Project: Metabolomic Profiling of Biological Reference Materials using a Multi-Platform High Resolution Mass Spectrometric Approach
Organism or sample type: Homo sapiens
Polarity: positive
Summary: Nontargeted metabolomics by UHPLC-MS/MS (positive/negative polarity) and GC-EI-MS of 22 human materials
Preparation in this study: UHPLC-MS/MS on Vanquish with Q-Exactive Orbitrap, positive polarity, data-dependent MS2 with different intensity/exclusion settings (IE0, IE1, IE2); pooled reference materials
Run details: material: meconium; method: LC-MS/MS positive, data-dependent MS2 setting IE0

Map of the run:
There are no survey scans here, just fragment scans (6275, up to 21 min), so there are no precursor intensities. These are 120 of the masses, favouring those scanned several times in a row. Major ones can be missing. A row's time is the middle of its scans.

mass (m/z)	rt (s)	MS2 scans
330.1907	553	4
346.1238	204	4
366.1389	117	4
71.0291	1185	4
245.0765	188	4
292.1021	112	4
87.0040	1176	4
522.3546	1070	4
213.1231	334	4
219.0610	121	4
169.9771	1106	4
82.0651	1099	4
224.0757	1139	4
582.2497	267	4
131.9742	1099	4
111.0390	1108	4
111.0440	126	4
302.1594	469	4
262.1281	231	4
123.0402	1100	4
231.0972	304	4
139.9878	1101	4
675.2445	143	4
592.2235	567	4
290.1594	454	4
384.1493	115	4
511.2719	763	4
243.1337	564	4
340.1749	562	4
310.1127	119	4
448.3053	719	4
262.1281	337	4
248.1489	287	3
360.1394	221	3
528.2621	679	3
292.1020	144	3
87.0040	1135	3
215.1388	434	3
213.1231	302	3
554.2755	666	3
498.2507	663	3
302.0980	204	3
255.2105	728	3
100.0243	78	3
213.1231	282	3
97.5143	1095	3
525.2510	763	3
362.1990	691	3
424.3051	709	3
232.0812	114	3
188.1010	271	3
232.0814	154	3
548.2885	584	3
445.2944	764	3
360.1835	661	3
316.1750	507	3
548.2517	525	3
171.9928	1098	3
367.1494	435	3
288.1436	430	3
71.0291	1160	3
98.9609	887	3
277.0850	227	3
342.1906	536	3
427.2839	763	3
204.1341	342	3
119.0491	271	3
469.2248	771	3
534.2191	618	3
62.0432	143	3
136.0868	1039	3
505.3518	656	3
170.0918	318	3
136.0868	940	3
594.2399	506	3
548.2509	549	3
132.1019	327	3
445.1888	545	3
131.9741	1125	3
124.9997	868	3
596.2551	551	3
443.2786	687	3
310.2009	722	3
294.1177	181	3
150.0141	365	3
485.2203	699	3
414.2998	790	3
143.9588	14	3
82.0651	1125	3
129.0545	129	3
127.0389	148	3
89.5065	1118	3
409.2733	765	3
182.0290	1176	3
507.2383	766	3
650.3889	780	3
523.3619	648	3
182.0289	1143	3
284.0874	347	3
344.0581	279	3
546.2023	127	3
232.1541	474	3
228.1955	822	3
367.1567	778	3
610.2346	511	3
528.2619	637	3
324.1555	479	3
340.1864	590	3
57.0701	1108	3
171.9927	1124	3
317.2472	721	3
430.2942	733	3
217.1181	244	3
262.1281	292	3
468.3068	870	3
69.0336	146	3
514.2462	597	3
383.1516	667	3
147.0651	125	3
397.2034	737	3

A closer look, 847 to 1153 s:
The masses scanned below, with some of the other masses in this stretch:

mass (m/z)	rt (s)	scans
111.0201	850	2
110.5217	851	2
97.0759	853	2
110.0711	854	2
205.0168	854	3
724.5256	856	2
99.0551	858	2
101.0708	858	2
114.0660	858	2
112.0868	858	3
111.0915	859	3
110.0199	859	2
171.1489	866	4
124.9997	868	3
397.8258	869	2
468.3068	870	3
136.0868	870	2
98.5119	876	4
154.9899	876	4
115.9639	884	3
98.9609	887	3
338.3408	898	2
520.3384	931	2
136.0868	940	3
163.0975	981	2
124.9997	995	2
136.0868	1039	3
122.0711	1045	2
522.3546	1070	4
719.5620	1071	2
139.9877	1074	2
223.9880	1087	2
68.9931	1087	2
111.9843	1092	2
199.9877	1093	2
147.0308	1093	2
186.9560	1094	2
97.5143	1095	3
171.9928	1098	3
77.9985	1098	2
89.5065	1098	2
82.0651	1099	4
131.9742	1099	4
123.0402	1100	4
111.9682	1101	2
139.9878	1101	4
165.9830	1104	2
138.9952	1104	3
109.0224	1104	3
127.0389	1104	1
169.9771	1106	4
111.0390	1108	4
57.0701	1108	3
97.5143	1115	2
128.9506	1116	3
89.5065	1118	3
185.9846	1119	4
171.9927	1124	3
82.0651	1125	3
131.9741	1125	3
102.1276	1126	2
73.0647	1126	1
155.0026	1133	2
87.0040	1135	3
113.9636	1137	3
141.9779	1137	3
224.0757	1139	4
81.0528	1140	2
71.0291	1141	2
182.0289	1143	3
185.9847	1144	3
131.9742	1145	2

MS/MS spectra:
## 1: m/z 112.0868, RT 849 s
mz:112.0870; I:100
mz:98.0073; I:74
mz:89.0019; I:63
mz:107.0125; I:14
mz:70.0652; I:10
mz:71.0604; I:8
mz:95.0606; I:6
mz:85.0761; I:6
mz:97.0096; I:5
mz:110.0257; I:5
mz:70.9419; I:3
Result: Likely formula C5H9N3 ([M+H]+, ion C5H10N3+). Much of the strong signal is not assigned to this ion.

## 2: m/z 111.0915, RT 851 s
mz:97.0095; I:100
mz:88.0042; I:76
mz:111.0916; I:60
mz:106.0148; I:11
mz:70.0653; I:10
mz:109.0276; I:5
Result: Ion formula C6H11N2+; adduct and structure open. This scan alone may not settle the call. Much of the strong signal is not assigned to this ion.

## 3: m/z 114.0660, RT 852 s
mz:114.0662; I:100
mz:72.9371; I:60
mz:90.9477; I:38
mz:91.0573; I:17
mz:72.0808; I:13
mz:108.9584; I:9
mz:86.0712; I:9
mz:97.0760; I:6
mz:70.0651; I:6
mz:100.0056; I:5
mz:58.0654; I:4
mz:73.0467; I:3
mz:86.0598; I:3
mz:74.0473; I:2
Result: Tentative composition C4H8N3O+. This spectrum alone may not be enough to confirm it.

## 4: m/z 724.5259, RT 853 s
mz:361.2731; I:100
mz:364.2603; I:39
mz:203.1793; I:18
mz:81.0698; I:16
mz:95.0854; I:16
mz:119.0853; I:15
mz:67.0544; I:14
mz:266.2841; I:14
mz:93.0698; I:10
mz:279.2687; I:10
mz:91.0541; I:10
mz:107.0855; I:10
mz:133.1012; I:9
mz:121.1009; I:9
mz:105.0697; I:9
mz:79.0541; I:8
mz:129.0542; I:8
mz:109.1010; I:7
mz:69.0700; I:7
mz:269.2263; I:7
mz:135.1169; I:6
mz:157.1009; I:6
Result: A weak lead: PE O-36:5, C41H74NO7P, [M+H]+. Estimated probability 0.54.
Peak assignments: 364.2603 C18H39NO4P+; 361.2731 C23H37O3+; 279.2687 C19H35O+; 269.2263 C20H29+; 266.2841 C18H36N+; 203.1793 C15H23+; 157.1009 C12H13+; 135.1169 C10H15+; 133.1012 C10H13+; 129.0542 C6H9O3+; 121.1009 C9H13+; 119.0853 C9H11+; 109.1010 C8H13+; 107.0855 C8H11+; 105.0697 C8H9+; 95.0854 C7H11+; 93.0698 C7H9+; 91.0541 C7H7+; 81.0698 C6H9+; 79.0541 C6H7+; 69.0700 C5H9+; 67.0544 C5H7+

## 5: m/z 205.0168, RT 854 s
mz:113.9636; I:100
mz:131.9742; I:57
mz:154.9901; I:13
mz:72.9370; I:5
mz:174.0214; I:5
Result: Likely inorganic or metal-containing ion. Estimated probability 0.80.

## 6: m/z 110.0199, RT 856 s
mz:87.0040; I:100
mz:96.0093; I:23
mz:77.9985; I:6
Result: Likely inorganic or metal-containing ion. Estimated probability 0.92.

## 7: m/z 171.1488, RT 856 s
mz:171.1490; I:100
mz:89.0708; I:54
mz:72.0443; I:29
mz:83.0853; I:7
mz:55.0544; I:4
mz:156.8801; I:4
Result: Likely formula C9H18N2O ([M+H]+, ion C9H19N2O+). Estimated probability 0.90.
Peak assignments: 171.1490 precursor; 89.0708 C3H9N2O+ loss of C6H10; 83.0853 C6H11+ loss of C3H8N2O; 72.0443 C3H6NO+ loss of C6H13N; 55.0544 C4H7+
Structure candidates for C9H18N2O [M+H]+, most likely first: 3-Cyclohexyl-1,1-dimethylurea, CN(C)C(=O)NC1CCCCC1 (0.28); other (0.72)

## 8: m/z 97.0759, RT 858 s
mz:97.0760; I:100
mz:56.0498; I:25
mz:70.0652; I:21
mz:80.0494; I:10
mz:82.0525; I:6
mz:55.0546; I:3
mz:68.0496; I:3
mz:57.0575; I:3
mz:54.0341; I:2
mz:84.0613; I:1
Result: Ion formula C5H9N2+; adduct and structure open. Estimated probability 1.00.
Peak assignments: 97.0760 precursor; 80.0494 C5H6N+ loss of NH3; 70.0652 C4H8N+ loss of HCN; 68.0496 C4H6N+ loss of CH3N; 56.0498 C3H6N+ loss of C2H3N; 55.0546 C4H7+ loss of CH2N2; 54.0341 C3H4N+ loss of C2H5N

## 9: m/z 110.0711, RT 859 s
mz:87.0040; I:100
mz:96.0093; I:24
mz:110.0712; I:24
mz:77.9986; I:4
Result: Tentative composition C5H8N3+. This scan alone may not settle the call. Much of the strong signal is not assigned to this ion.

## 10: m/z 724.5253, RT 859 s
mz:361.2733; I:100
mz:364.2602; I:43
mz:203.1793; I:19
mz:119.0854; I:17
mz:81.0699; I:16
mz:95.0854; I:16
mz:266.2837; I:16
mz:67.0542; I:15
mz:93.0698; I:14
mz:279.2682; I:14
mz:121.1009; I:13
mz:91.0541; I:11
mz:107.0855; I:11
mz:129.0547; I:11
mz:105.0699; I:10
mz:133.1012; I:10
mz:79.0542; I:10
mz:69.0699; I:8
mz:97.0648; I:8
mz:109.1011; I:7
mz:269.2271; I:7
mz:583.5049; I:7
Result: A weak lead: PE O-36:5, C41H74NO7P, [M+H]+. Estimated probability 0.54.
Peak assignments: 364.2602 C18H39NO4P+; 361.2733 C23H37O3+; 279.2682 C19H35O+; 269.2271 C20H29+; 266.2837 C18H36N+; 203.1793 C15H23+; 133.1012 C10H13+; 129.0547 C6H9O3+; 121.1009 C9H13+; 119.0854 C9H11+; 109.1011 C8H13+; 107.0855 C8H11+; 105.0699 C8H9+; 97.0648 C6H9O+; 95.0854 C7H11+; 93.0698 C7H9+; 91.0541 C7H7+; 81.0699 C6H9+; 79.0542 C6H7+; 69.0699 C5H9+; 67.0542 C5H7+

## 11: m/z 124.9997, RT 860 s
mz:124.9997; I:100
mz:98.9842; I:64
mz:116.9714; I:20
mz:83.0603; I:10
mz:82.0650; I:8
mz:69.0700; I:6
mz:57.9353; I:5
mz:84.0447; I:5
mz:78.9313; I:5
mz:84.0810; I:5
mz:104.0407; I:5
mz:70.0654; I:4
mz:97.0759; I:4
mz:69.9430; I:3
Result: Likely formula C2H5O4P ([M+H]+, ion C2H6O4P+). This scan alone may not settle the call. Estimated probability 0.91.
Peak assignments: 124.9997 precursor; 98.9842 H4O4P+ loss of C2H2

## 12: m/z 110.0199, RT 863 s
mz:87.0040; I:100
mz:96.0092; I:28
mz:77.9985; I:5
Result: Likely inorganic or metal-containing ion. Estimated probability 0.92.

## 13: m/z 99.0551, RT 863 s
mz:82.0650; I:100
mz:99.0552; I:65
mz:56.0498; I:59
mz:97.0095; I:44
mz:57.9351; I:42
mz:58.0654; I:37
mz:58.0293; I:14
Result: Likely formula C4H6N2O ([M+H]+, ion C4H7N2O+).

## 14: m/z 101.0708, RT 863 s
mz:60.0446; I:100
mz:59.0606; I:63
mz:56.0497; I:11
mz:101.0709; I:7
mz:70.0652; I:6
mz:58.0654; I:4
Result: Tentative composition C4H9N2O+. Estimated probability 0.88.
Peak assignments: 101.0709 precursor; 60.0446 C2H6NO+ loss of C2H3N; 59.0606 C2H7N2+ loss of C2H2O; 58.0654 C3H8N+ loss of HNCO; 56.0497 C3H6N+ loss of CH3NO

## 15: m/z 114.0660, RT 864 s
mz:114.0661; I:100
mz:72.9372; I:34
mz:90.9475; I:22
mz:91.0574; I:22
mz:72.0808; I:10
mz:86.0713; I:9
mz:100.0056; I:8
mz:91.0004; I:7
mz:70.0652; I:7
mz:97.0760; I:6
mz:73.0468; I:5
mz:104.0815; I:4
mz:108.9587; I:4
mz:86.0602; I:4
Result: Ion formula C4H8N3O+; adduct and structure open. This scan alone may not settle the call.

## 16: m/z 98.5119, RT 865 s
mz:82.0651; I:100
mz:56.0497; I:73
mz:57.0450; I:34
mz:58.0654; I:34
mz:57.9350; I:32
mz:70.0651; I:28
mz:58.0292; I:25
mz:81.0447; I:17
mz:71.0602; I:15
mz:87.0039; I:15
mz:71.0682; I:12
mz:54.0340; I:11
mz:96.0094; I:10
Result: Unknown.

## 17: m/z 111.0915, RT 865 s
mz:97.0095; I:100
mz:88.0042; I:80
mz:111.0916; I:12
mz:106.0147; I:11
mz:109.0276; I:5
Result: Ion formula C6H11N2+; adduct and structure open. This scan alone may not settle the call. Much of the strong signal is not assigned to this ion.

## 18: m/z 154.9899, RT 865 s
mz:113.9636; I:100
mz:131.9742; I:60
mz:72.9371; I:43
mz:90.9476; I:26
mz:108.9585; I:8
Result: Likely inorganic or metal-containing ion. Estimated probability 0.80.

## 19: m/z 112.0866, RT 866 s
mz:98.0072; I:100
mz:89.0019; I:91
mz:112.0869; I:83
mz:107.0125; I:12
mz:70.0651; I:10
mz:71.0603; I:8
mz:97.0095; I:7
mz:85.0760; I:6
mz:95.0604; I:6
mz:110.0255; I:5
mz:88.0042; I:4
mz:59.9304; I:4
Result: Likely formula C5H9N3 ([M+H]+, ion C5H10N3+). Much of the strong signal is not assigned to this ion.

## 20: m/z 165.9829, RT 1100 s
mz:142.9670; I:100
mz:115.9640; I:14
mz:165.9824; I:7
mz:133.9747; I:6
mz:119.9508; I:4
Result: Likely inorganic or metal-containing ion. Estimated probability 0.80.

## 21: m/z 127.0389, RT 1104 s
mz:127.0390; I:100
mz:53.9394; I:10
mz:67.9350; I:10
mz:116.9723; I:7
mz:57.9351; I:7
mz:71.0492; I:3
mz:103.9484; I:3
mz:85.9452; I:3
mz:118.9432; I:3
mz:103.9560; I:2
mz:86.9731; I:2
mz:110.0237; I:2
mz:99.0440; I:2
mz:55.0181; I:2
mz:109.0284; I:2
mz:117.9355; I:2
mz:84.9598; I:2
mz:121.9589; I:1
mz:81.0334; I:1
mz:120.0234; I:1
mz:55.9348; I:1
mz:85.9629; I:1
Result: Ion formula C6H7O3+; adduct and structure open.

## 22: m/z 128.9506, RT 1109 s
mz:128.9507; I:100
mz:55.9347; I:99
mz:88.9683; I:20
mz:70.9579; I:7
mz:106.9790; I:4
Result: Likely inorganic or metal-containing ion. Estimated probability 0.80.

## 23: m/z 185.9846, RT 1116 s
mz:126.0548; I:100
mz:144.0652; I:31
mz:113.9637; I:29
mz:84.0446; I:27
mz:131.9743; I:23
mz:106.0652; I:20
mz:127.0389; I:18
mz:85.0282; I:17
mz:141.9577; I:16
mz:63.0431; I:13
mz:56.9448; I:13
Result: No annotation.

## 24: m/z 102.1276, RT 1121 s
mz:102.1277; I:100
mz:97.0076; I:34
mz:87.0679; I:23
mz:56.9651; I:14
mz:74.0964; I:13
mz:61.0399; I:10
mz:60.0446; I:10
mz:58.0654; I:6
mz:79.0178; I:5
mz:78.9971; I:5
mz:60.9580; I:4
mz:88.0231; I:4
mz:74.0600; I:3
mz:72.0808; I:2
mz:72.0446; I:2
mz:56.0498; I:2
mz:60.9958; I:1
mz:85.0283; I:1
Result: Tentative composition C6H16N+.

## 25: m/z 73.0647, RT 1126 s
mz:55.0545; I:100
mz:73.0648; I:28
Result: Likely formula C4H8O ([M+H]+, ion C4H9O+). Estimated probability 0.94.
Peak assignments: 73.0648 precursor; 55.0545 C4H7+ loss of H2O
Structure candidates for C4H8O [M+H]+, most likely first: Tetrahydrofuran, C1CCOC1 (0.34); Butanone, CCC(C)=O (0.08); 2-methylpropanal, CC(C)C=O (0.06); Cyclobutanol, OC1CCC1 (0.03); other (0.49)

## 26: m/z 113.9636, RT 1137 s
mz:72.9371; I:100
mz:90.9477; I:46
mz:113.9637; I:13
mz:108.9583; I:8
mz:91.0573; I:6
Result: Probably not a sample metabolite as such: iron adduct ion, FeC2H4NO+. Estimated probability 0.97.

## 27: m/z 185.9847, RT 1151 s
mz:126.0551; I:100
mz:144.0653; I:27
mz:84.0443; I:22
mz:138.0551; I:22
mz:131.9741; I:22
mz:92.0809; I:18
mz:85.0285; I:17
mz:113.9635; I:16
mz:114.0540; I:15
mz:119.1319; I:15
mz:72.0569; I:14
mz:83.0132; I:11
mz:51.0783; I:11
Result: By mass alone: 83.0132 C4H3O2+.

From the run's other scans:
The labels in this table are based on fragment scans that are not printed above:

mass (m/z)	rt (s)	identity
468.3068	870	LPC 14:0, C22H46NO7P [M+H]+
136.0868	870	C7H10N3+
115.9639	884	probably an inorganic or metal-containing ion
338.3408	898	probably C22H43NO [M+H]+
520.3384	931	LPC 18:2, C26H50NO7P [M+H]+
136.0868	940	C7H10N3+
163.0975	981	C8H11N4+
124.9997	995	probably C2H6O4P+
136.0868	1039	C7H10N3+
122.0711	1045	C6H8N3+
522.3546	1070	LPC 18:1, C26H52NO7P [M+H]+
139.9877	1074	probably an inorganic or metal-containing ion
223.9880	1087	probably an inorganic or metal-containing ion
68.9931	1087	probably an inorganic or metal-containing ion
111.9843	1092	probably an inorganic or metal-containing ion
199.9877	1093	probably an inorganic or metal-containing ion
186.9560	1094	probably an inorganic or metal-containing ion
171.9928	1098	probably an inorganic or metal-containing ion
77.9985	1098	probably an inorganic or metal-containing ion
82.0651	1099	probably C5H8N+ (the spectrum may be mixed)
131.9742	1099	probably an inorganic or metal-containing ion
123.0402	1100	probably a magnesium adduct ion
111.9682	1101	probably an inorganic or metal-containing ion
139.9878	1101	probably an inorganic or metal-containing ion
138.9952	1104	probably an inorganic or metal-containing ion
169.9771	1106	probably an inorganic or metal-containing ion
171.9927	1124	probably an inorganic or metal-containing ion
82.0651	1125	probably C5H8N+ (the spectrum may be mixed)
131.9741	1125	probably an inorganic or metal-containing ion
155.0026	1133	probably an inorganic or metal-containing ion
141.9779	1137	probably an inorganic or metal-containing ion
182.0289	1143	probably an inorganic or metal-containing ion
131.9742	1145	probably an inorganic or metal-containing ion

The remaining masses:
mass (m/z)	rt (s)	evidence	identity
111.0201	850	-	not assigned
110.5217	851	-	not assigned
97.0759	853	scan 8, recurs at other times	C5H9N2+ (perhaps background, or a peak's tail)
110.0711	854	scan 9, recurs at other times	tentatively C5H8N3+ (the spectrum may be mixed) (perhaps background, or a peak's tail)
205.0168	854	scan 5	probably an inorganic or metal-containing ion
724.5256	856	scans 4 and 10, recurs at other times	tentatively PE O-36:5, C41H74NO7P [M+H]+ (perhaps background, or a peak's tail)
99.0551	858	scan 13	probably C4H6N2O [M+H]+
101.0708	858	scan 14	tentatively C4H9N2O+
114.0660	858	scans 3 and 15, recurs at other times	tentatively C4H8N3O+ (perhaps background, or a peak's tail)
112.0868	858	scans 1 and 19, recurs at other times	probably C5H9N3 [M+H]+ (the spectrum may be mixed) (perhaps background, or a peak's tail)
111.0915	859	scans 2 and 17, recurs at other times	probably C6H11N2+ (the spectrum may be mixed) (perhaps background, or a peak's tail)
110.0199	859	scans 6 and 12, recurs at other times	probably an inorganic or metal-containing ion (perhaps background, or a peak's tail)
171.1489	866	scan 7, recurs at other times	probably C9H18N2O [M+H]+ (perhaps background, or a peak's tail)
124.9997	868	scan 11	probably C2H5O4P [M+H]+
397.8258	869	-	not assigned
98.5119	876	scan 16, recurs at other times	not assigned (perhaps background, or a peak's tail)
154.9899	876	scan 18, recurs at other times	probably an inorganic or metal-containing ion (perhaps background, or a peak's tail)
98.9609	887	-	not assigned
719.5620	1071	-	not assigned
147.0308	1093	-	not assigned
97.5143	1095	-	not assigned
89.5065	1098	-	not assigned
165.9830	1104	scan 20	probably an inorganic or metal-containing ion
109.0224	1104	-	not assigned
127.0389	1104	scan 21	probably C6H7O3+
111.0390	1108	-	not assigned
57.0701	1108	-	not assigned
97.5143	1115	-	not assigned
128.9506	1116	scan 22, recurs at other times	probably an inorganic or metal-containing ion (perhaps background, or a peak's tail)
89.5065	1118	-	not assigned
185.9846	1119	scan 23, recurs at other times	not assigned (perhaps background, or a peak's tail)
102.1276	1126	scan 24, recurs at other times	tentatively C6H16N+ (perhaps background, or a peak's tail)
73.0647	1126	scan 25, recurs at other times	probably C4H8O [M+H]+ (perhaps background, or a peak's tail)
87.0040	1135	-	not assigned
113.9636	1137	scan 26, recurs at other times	probably an iron adduct ion (perhaps background, or a peak's tail)
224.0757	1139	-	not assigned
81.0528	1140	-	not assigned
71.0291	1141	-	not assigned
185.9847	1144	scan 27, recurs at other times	not assigned (perhaps background, or a peak's tail)